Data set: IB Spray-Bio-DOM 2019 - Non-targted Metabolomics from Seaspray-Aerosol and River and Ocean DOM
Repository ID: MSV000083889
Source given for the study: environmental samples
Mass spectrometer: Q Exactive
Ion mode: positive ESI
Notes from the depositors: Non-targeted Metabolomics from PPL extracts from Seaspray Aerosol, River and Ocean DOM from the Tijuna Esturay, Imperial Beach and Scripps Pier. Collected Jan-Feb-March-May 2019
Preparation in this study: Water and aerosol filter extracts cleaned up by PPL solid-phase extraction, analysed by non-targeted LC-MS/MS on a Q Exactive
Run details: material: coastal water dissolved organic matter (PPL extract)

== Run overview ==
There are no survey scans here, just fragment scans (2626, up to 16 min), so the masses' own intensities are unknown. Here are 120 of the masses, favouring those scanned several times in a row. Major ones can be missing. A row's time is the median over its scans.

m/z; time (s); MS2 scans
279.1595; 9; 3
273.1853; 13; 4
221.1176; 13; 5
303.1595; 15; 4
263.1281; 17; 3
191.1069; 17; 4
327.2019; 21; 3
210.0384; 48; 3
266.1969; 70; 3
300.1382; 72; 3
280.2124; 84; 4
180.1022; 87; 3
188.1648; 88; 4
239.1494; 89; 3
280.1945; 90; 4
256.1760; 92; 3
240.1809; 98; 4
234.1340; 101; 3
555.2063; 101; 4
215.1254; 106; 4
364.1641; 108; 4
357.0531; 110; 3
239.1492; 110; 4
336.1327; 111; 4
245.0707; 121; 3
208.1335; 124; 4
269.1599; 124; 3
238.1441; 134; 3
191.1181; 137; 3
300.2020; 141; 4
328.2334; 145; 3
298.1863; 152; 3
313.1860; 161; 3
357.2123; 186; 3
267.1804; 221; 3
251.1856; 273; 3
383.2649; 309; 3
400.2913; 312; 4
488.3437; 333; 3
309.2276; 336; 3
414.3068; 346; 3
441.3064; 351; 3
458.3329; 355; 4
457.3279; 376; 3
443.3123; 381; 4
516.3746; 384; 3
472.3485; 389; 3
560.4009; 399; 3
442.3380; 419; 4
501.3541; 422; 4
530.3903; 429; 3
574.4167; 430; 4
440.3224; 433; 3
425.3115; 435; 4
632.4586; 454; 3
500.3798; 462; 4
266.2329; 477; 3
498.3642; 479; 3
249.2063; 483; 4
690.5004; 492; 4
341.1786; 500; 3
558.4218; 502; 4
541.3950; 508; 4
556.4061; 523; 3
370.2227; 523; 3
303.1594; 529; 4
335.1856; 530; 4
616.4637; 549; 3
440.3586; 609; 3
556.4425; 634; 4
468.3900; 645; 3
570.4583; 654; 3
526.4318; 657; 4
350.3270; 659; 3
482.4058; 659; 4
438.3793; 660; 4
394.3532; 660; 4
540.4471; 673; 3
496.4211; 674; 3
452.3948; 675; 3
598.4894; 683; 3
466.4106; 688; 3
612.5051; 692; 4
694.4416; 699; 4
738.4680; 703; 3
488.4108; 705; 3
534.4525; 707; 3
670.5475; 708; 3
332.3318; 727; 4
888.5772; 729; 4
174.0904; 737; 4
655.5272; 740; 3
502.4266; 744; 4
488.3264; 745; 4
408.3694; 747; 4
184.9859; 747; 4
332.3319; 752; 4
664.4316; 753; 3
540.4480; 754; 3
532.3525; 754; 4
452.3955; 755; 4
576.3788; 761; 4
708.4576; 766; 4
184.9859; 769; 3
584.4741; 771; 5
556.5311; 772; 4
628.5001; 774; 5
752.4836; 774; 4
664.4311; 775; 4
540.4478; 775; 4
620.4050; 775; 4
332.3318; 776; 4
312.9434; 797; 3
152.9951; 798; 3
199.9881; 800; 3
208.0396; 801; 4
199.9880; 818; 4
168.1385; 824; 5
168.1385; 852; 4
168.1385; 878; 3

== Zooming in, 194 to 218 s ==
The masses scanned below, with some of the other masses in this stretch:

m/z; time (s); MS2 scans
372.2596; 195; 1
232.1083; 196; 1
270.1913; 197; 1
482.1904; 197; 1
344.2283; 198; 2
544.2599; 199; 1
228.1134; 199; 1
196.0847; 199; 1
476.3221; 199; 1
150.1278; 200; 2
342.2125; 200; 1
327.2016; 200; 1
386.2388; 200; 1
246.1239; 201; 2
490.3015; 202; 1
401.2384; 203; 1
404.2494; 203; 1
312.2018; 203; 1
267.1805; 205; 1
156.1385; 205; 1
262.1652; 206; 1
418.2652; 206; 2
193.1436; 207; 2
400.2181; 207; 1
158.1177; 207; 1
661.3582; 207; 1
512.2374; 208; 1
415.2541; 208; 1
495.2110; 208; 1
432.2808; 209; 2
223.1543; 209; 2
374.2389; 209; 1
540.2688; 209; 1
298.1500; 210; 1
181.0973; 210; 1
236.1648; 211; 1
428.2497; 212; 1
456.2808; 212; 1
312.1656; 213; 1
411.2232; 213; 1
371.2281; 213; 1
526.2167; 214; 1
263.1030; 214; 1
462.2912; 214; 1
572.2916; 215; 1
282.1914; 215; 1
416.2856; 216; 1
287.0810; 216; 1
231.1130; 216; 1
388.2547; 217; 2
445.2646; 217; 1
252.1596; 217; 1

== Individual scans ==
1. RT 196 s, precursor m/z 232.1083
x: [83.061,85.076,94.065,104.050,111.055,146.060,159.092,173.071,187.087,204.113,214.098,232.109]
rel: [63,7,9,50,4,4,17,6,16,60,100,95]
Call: Level 2: 4-Formylaminoantipyrine | C12H13N3O2 | [M+H]+ | Cc1c(NC=O)c(=O)n(-c2ccccc2)n1C.
Fragment ions:
- m/z 83.061 C4H7N2+
- m/z 85.076 C4H9N2+
- m/z 94.065 C6H8N+
- m/z 104.050 C7H6N+
- m/z 111.055 C5H7N2O+
- m/z 146.060 C9H8NO+
- m/z 159.092 C10H11N2+
- m/z 173.071 C10H9N2O+
- m/z 187.087 C11H11N2O+
- m/z 204.113 C11H14N3O+
- m/z 214.098 C12H12N3O+
- m/z 232.109 C12H14N3O2+ precursor

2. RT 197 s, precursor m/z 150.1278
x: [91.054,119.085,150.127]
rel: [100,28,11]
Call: Composition C10H16N+; not identified further.
Fragment ions:
- m/z 91.054 C7H7+
- m/z 119.085 C9H11+
- m/z 150.127 C10H16N+ precursor

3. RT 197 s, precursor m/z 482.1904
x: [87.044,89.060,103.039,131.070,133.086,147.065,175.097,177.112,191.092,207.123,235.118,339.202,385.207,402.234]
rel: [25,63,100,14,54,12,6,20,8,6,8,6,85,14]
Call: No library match. Formula: undetermined. Losses from the precursor: SO3 to 402.234. By mass alone: 147.065 C6H11O4+, 133.086 C6H13O3+, 131.070 C6H11O3+, 103.039 C4H7O3+, 89.060 C4H9O2+, 87.044 C4H7O2+.

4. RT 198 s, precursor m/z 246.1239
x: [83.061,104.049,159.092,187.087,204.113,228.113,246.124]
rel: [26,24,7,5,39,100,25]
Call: C13H15N3O2, seen as [M+H]+. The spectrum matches 4-Acetamidoantipyrine, CC(=O)Nc1c(C)n(C)n(-c2ccccc2)c1=O (MSI level 2). (Organoheterocyclic compounds / Azoles).
Fragment ions:
- m/z 83.061 C4H7N2+
- m/z 104.049 C7H6N+
- m/z 159.092 C10H11N2+
- m/z 187.087 C11H11N2O+
- m/z 204.113 C11H14N3O+
- m/z 228.113 C13H14N3O+
- m/z 246.124 C13H16N3O2+ precursor

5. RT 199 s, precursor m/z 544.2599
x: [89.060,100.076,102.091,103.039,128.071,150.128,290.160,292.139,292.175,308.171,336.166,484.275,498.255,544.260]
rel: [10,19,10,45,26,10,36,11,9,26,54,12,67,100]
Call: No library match. Formula: undetermined. Losses from the precursor: CH2O2 to 498.255. By mass alone: 150.128 C10H16N+, 128.071 C6H10NO2+, 103.039 C4H7O3+, 102.091 C5H12NO+, 100.076 C5H10NO+, 89.060 C4H9O2+.

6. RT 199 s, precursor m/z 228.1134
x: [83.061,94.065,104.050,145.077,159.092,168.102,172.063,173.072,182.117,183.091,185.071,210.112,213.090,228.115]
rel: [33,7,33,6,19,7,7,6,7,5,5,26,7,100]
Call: Comes out with scan 4, and together they fit one molecule, C13H15N3O2, as [M+H]+ there and [M+H-H2O]+ here. That would make the ion C13H14N3O+.
Fragment ions:
- m/z 83.061 C4H7N2+
- m/z 94.065 C6H8N+
- m/z 104.050 C7H6N+
- m/z 145.077 C9H9N2+
- m/z 159.092 C10H11N2+
- m/z 172.063 C10H8N2O+•
- m/z 173.072 C10H9N2O+
- m/z 185.071 C11H9N2O+
- m/z 213.090 C12H11N3O+•
- m/z 228.115 C13H14N3O+ precursor

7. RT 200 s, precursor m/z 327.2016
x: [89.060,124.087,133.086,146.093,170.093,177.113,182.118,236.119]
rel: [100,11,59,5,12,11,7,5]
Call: Tentatively heptaethylene glycol, OCCOCCOCCOCCOCCOCCOCCO or a related isomer (C14H30O8, [M+H]+).
Fragment ions:
- m/z 89.060 C4H9O2+
- m/z 133.086 C6H13O3+
- m/z 177.113 C8H17O4+

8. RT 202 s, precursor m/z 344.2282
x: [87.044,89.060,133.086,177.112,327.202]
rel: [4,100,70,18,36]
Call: Appears at about the same time as scan 7, and together they fit one molecule, C14H30O8, as [M+H]+ there and [M+NH4]+ here. [M+NH4]+ of C14H30O8; best candidate, uncertain: heptaethylene glycol, OCCOCCOCCOCCOCCOCCOCCO. Likely class: Organooxygen compounds.
Fragment ions:
- m/z 87.044 C4H7O2+
- m/z 89.060 C4H9O2+
- m/z 133.086 C6H13O3+
- m/z 177.112 C8H17O4+
- m/z 327.202 C14H31O8+
Structure candidates for C14H30O8 [M+NH4]+, most likely first:
- heptaethylene glycol, OCCOCCOCCOCCOCCOCCOCCO, p=0.56
- none of these, p=0.44

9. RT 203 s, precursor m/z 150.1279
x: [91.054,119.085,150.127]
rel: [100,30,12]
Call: Composition C10H16N+; not identified further. Likely class: Benzene and substituted derivatives.
Fragment ions:
- m/z 91.054 C7H7+
- m/z 119.085 C9H11+
- m/z 150.127 C10H16N+ precursor

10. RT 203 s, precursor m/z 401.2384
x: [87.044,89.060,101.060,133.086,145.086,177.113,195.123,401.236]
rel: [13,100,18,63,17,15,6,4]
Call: Composition C17H37O10+; not identified further.
Fragment ions:
- m/z 87.044 C4H7O2+
- m/z 89.060 C4H9O2+
- m/z 101.060 C5H9O2+
- m/z 133.086 C6H13O3+
- m/z 145.086 C7H13O3+
- m/z 177.113 C8H17O4+
- m/z 195.123 C8H19O5+
- m/z 401.236 C17H37O10+ precursor

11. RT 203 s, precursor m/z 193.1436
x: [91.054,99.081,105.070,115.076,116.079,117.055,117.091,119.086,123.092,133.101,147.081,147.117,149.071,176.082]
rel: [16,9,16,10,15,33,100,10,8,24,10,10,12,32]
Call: Ion C9H21O4+, likely [M+H]+ of C9H20O4; structure open.

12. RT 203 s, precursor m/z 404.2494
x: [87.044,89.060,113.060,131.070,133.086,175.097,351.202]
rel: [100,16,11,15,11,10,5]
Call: Best ion formula, uncertain: C16H38NO10+. Another ion of the same compound would help confirm this.
Fragment ions:
- m/z 87.044 C4H7O2+
- m/z 89.060 C4H9O2+
- m/z 113.060 C6H9O2+
- m/z 131.070 C6H11O3+
- m/z 133.086 C6H13O3+
- m/z 175.097 C8H15O4+
- m/z 351.202 C16H31O8+

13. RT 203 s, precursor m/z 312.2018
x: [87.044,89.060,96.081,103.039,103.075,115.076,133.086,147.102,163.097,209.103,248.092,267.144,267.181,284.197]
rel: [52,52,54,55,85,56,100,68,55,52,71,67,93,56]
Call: Best ion formula, uncertain: C13H30NO7+. A better scan would help confirm this.
Fragment ions:
- m/z 87.044 C4H7O2+
- m/z 89.060 C4H9O2+
- m/z 103.039 C4H7O3+
- m/z 103.075 C5H11O2+
- m/z 115.076 C6H11O2+
- m/z 133.086 C6H13O3+
- m/z 147.102 C7H15O3+
- m/z 163.097 C7H15O4+
- m/z 209.103 C8H17O6+
- m/z 267.144 C11H23O7+
- m/z 267.181 C12H27O6+

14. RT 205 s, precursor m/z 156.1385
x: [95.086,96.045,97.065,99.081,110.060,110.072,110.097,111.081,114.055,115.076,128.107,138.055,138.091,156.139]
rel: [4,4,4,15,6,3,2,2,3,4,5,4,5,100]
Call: Ion C9H18NO+, likely [M+H]+ of C9H17NO; structure open.
Fragment ions:
- m/z 95.086 C7H11+
- m/z 97.065 C6H9O+
- m/z 99.081 C6H11O+
- m/z 110.097 C7H12N+
- m/z 111.081 C7H11O+
- m/z 128.107 C7H14NO+
- m/z 156.139 C9H18NO+ precursor
Structure candidates for C9H17NO [M+H]+, most likely first:
- N-cyclopropylhexanamide, CCCCCC(=O)NC1CC1, p=0.19
- none of these, p=0.81

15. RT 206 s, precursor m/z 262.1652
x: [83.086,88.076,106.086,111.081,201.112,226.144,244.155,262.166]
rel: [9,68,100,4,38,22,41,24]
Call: Ion C12H24NO5+, likely [M+H]+ of C12H23NO5; structure open. Likely class: Fatty Acyls.
Fragment ions:
- m/z 83.086 C6H11+
- m/z 88.076 C4H10NO+
- m/z 106.086 C4H12NO2+
- m/z 111.081 C7H11O+
- m/z 201.112 C10H17O4+
- m/z 226.144 C12H20NO3+
- m/z 244.155 C12H22NO4+
- m/z 262.166 C12H24NO5+ precursor
Structure candidates for C12H23NO5 [M+H]+, most likely first:
- O=C(O)CCCCCCC(=O)OCCNCCO (in silico), p=0.13
- O=C(O)CCCCCCC(=O)N(CCO)CCO (in silico), p=0.06
- none of these, p=0.81

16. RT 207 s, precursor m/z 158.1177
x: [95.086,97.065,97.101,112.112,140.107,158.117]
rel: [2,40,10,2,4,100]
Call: Composition C8H16NO2+; not identified further.
Fragment ions:
- m/z 95.086 C7H11+
- m/z 97.065 C6H9O+
- m/z 97.101 C7H13+
- m/z 112.112 C7H14N+
- m/z 140.107 C8H14NO+
- m/z 158.117 C8H16NO2+ precursor

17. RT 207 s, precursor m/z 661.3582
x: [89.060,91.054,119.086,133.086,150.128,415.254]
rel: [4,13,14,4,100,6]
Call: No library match. Formula: undetermined. By mass alone: 150.128 C10H16N+, 119.086 C9H11+, 91.054 C7H7+.

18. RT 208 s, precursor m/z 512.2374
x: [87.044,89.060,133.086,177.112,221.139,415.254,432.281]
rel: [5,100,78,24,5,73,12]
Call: Likely O=S(=O)(O)OCCOCCOCCOCCOCCOCCOCCOCCOCCO (C18H38O13S, [M+NH4]+). Likely class: Organic sulfuric acids and derivatives.
Fragment ions:
- m/z 87.044 C4H7O2+
- m/z 89.060 C4H9O2+
- m/z 133.086 C6H13O3+
- m/z 177.112 C8H17O4+
- m/z 221.139 C10H21O5+
- m/z 415.254 C18H39O10+
Structure candidates for C18H38O13S [M+NH4]+, most likely first:
- O=S(=O)(O)OCCOCCOCCOCCOCCOCCOCCOCCOCCO, p=0.72
- none of these, p=0.28

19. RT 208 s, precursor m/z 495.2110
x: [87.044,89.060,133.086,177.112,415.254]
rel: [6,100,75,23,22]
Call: Elutes with scan 18, and together they fit one molecule, C18H38O13S, as [M+NH4]+ there and [M+H]+ here. [M+H]+ of C18H38O13S; best candidate, uncertain: O=S(=O)(O)OCCOCCOCCOCCOCCOCCOCCOCCOCCO. Likely class: Organic sulfuric acids and derivatives.
Fragment ions:
- m/z 87.044 C4H7O2+
- m/z 89.060 C4H9O2+
- m/z 133.086 C6H13O3+
- m/z 177.112 C8H17O4+
- m/z 415.254 C18H39O10+
Structure candidates for C18H38O13S [M+H]+, most likely first:
- O=S(=O)(O)OCCOCCOCCOCCOCCOCCOCCOCCOCCO, p=0.52
- none of these, p=0.48

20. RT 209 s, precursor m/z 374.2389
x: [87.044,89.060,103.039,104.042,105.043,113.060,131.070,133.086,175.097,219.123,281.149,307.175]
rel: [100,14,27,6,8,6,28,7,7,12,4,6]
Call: Best ion formula, uncertain: C15H36NO9+.
Fragment ions:
- m/z 87.044 C4H7O2+
- m/z 89.060 C4H9O2+
- m/z 103.039 C4H7O3+
- m/z 113.060 C6H9O2+
- m/z 131.070 C6H11O3+
- m/z 133.086 C6H13O3+
- m/z 175.097 C8H15O4+
- m/z 307.175 C14H27O7+
Structure candidates for C15H32O9 [M+NH4]+, most likely first:
- COC(O)COCCOCCOCCOCCOCCOCCO, p=0.41
- none of these, p=0.59

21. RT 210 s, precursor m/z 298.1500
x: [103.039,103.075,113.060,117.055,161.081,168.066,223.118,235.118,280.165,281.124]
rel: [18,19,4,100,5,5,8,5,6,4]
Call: [M+NH4]+ of C11H20O8; best candidate, uncertain: COC(=O)COCCOCCOCCOCC(=O)O. Likely class: Carboxylic acids and derivatives.
Fragment ions:
- m/z 103.039 C4H7O3+
- m/z 103.075 C5H11O2+
- m/z 113.060 C6H9O2+
- m/z 117.055 C5H9O3+
- m/z 161.081 C7H13O4+
- m/z 168.066 C8H10NO3+
- m/z 223.118 C9H19O6+
- m/z 235.118 C10H19O6+
- m/z 281.124 C11H21O8+
Structure candidates for C11H20O8 [M+NH4]+, most likely first:
- COC(=O)COCCOCCOCCOCC(=O)O, p=0.57
- none of these, p=0.43

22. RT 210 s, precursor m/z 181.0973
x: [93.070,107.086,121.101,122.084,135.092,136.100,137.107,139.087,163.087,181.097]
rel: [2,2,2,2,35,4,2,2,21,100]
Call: Composition C9H13N2O2+; not identified further.
Fragment ions:
- m/z 93.070 C7H9+
- m/z 107.086 C8H11+
- m/z 135.092 C8H11N2+
- m/z 136.100 C8H12N2+•
- m/z 137.107 C8H13N2+
- m/z 139.087 C7H11N2O+
- m/z 163.087 C9H11N2O+
- m/z 181.097 C9H13N2O2+ precursor

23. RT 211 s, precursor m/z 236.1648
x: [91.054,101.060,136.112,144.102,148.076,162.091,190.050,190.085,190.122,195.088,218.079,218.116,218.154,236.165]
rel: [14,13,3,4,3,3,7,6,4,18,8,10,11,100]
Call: Ion C14H22NO2+, likely [M+H]+ of C14H21NO2; structure open.

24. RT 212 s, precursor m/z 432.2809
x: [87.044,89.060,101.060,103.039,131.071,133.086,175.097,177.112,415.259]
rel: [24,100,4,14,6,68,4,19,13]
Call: Likely Nonaethylene glycol, OCCOCCOCCOCCOCCOCCOCCOCCOCCO (C18H38O10, [M+NH4]+). Likely class: Organooxygen compounds.
Fragment ions:
- m/z 87.044 C4H7O2+
- m/z 89.060 C4H9O2+
- m/z 101.060 C5H9O2+
- m/z 103.039 C4H7O3+
- m/z 131.071 C6H11O3+
- m/z 133.086 C6H13O3+
- m/z 175.097 C8H15O4+
- m/z 177.112 C8H17O4+
Structure candidates for C18H38O10 [M+NH4]+, most likely first:
- Nonaethylene glycol, OCCOCCOCCOCCOCCOCCOCCOCCOCCO, p=0.71
- none of these, p=0.29

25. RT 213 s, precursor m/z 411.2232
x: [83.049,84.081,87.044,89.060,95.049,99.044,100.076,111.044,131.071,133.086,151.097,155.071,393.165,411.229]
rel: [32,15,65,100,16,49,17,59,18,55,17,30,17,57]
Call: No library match. Tentative formulas, best first: C19H31N4O6+, score 0.39. By mass alone: 155.071 C8H11O3+, 151.097 C6H15O4+, 133.086 C6H13O3+, 131.071 C6H11O3+, 111.044 C6H7O2+, 100.076 C5H10NO+, 99.044 C5H7O2+, 95.049 C6H7O+, 89.060 C4H9O2+, 87.044 C4H7O2+, 84.081 C5H10N+, 83.049 C5H7O+.

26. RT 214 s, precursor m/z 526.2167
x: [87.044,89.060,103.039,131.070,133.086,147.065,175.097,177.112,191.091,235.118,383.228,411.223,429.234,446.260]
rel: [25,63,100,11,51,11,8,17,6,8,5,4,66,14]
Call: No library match. Formula: undetermined. Losses from the precursor: SO3 to 446.260. By mass alone: 147.065 C6H11O4+, 133.086 C6H13O3+, 131.070 C6H11O3+, 103.039 C4H7O3+, 89.060 C4H9O2+, 87.044 C4H7O2+.

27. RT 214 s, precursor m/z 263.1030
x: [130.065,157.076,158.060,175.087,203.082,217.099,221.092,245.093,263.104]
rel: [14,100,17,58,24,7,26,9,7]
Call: Ion C13H15N2O4+, likely [M+H]+ of C13H14N2O4; structure open. Likely class: Indoles and derivatives.
Fragment ions:
- m/z 130.065 C9H8N+
- m/z 157.076 C10H9N2+
- m/z 158.060 C10H8NO+
- m/z 175.087 C10H11N2O+
- m/z 203.082 C11H11N2O2+
- m/z 221.092 C11H13N2O3+
- m/z 245.093 C13H13N2O3+
- m/z 263.104 C13H15N2O4+ precursor
Structure candidates for C13H14N2O4 [M+H]+, most likely first:
- CC(=O)N1C(C(=O)O)CC2(O)c3ccccc3NC12, p=0.40
- 2-acetamido-3-(2-oxo-1,3-dihydroindol-3-yl)propanoic acid, CC(=O)NC(CC1C(=O)Nc2ccccc21)C(=O)O, p=0.16
- none of these, p=0.44

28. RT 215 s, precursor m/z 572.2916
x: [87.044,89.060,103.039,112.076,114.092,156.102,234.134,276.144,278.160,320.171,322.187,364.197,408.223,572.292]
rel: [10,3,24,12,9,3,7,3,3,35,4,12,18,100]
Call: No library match. Formula: undetermined. By mass alone: 156.102 C8H14NO2+, 114.092 C6H12NO+, 112.076 C6H10NO+, 103.039 C4H7O3+, 89.060 C4H9O2+, 87.044 C4H7O2+.

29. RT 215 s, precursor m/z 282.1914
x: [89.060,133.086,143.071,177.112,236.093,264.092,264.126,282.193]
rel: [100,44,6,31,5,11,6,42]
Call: Likely 18-Crown-6, C1COCCOCCOCCOCCOCCO1 (C12H24O6, [M+NH4]+). Likely class: Organooxygen compounds.
Fragment ions:
- m/z 89.060 C4H9O2+
- m/z 133.086 C6H13O3+
- m/z 143.071 C7H11O3+
- m/z 177.112 C8H17O4+
- m/z 282.193 C12H28NO6+ precursor
Structure candidates for C12H24O6 [M+NH4]+, most likely first:
- 18-Crown-6, C1COCCOCCOCCOCCOCCO1, p=0.77
- none of these, p=0.23

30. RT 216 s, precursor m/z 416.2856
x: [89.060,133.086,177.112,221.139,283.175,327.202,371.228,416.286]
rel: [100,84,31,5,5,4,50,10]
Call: Ion C18H42NO9+, likely [M+NH4]+ of C18H38O9; structure open. Likely class: Organooxygen compounds.
Fragment ions:
- m/z 89.060 C4H9O2+
- m/z 133.086 C6H13O3+
- m/z 177.112 C8H17O4+
- m/z 221.139 C10H21O5+
- m/z 283.175 C12H27O7+
- m/z 327.202 C14H31O8+
- m/z 371.228 C16H35O9+
- m/z 416.286 C18H42NO9+ precursor
Structure candidates for C18H38O9 [M+NH4]+, most likely first:
- 3,6,9,12,15,18,21,24-octaoxahexacosan-1-ol, CCOCCOCCOCCOCCOCCOCCOCCOCCO, p=0.41
- none of these, p=0.59

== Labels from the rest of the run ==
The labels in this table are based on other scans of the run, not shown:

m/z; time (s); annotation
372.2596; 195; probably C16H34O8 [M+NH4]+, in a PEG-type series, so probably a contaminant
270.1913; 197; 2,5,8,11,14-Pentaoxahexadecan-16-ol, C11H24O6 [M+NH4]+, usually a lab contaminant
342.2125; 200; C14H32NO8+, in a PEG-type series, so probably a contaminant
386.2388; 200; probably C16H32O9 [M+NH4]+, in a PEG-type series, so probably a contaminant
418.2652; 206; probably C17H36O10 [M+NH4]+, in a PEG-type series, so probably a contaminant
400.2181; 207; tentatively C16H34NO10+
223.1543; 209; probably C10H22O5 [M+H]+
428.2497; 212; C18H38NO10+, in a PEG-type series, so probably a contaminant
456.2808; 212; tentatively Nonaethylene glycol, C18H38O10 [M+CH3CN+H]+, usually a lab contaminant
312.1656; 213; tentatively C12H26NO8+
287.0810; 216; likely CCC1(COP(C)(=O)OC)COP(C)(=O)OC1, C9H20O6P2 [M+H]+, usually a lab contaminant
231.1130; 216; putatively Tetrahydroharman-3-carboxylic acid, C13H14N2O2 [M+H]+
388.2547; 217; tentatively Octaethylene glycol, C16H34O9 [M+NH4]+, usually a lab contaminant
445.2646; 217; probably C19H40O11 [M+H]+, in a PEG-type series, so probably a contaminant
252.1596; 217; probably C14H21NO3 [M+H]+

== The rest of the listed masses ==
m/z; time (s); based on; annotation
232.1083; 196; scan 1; putatively 4-Formylaminoantipyrine, C12H13N3O2 [M+H]+
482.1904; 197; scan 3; not assigned
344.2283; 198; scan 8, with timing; probably [M+NH4]+ of the molecule that gives 327.2016 (tentatively heptaethylene glycol or an isomer), usually a lab contaminant
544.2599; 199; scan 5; not assigned
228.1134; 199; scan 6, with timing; probably [M+H-H2O]+ of the molecule that gives 246.1239 (putatively 4-Acetamidoantipyrine)
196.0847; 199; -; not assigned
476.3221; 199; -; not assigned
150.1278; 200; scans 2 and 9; C10H16N+
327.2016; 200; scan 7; tentatively heptaethylene glycol or an isomer, C14H30O8 [M+H]+, usually a lab contaminant
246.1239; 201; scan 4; putatively 4-Acetamidoantipyrine, C13H15N3O2 [M+H]+
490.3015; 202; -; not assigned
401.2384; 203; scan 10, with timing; probably [M+H]+ of the molecule that gives 418.2652 (C17H36O10), in a PEG-type series, so probably a contaminant
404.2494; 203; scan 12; tentatively C16H38NO10+, in a PEG-type series, so probably a contaminant
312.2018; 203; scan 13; tentatively C13H30NO7+
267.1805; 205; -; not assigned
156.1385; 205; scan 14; probably C9H17NO [M+H]+
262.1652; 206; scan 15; probably C12H23NO5 [M+H]+
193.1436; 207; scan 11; probably C9H20O4 [M+H]+
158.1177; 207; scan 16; C8H16NO2+
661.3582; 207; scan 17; not assigned
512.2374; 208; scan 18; likely O=S(=O)(O)OCCOCCOCCOCCOCCOCCOCCOCCOCCO, C18H38O13S [M+NH4]+, usually a lab contaminant
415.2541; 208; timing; probably [M+H]+ of the molecule that gives 432.2808 (likely Nonaethylene glycol), usually a lab contaminant
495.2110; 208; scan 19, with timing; probably [M+H]+ of the molecule that gives 512.2374 (likely O=S(=O)(O)OCCOCCOCCOCCOCCOCCOCCOCCOCCO), usually a lab contaminant
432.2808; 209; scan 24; likely Nonaethylene glycol, C18H38O10 [M+NH4]+, usually a lab contaminant
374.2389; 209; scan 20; tentatively C15H36NO9+, in a PEG-type series, so probably a contaminant
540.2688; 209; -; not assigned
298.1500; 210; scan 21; tentatively COC(=O)COCCOCCOCCOCC(=O)O, C11H20O8 [M+NH4]+, usually a lab contaminant
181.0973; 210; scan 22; C9H13N2O2+
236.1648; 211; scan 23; probably C14H21NO2 [M+H]+
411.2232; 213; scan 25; not assigned
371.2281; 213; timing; probably [M+H]+ of the molecule that gives 388.2547 (tentatively Octaethylene glycol), usually a lab contaminant
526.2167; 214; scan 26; not assigned
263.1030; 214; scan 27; probably C13H14N2O4 [M+H]+
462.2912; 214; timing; probably [M+NH4]+ of the molecule that gives 445.2646 (C19H40O11), in a PEG-type series, so probably a contaminant
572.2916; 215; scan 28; not assigned
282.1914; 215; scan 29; likely 18-Crown-6, C12H24O6 [M+NH4]+, usually a lab contaminant
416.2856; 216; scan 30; probably C18H38O9 [M+NH4]+, in a PEG-type series, so probably a contaminant

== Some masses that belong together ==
- At 200 s, 2 masses probably come from one molecule, tentatively heptaethylene glycol or an isomer (C14H30O8), usually a lab contaminant: 327.2016 [M+H]+ and 344.2283 [M+NH4]+.
- At 201 s, 2 masses probably come from one molecule, putatively 4-Acetamidoantipyrine (C13H15N3O2): 246.1239 [M+H]+ and 228.1134 [M+H-H2O]+.
- At 206 s, 2 masses probably come from one molecule, C17H36O10, in a PEG-type series, so probably a contaminant: 418.2652 [M+NH4]+ and 401.2384 [M+H]+.
- At 208 s, 2 masses probably come from one molecule, likely O=S(=O)(O)OCCOCCOCCOCCOCCOCCOCCOCCOCCO (C18H38O13S), usually a lab contaminant: 512.2374 [M+NH4]+ and 495.2110 [M+H]+.
- At 209 s, 2 masses probably come from one molecule, likely Nonaethylene glycol (C18H38O10), usually a lab contaminant: 432.2808 [M+NH4]+ and 415.2541 [M+H]+.
- At 217 s, 2 masses probably come from one molecule, tentatively Octaethylene glycol (C16H34O9), usually a lab contaminant: 388.2547 [M+NH4]+ and 371.2281 [M+H]+.
- At 217 s, 2 masses probably come from one molecule, C19H40O11, in a PEG-type series, so probably a contaminant: 445.2646 [M+H]+ and 462.2912 [M+NH4]+.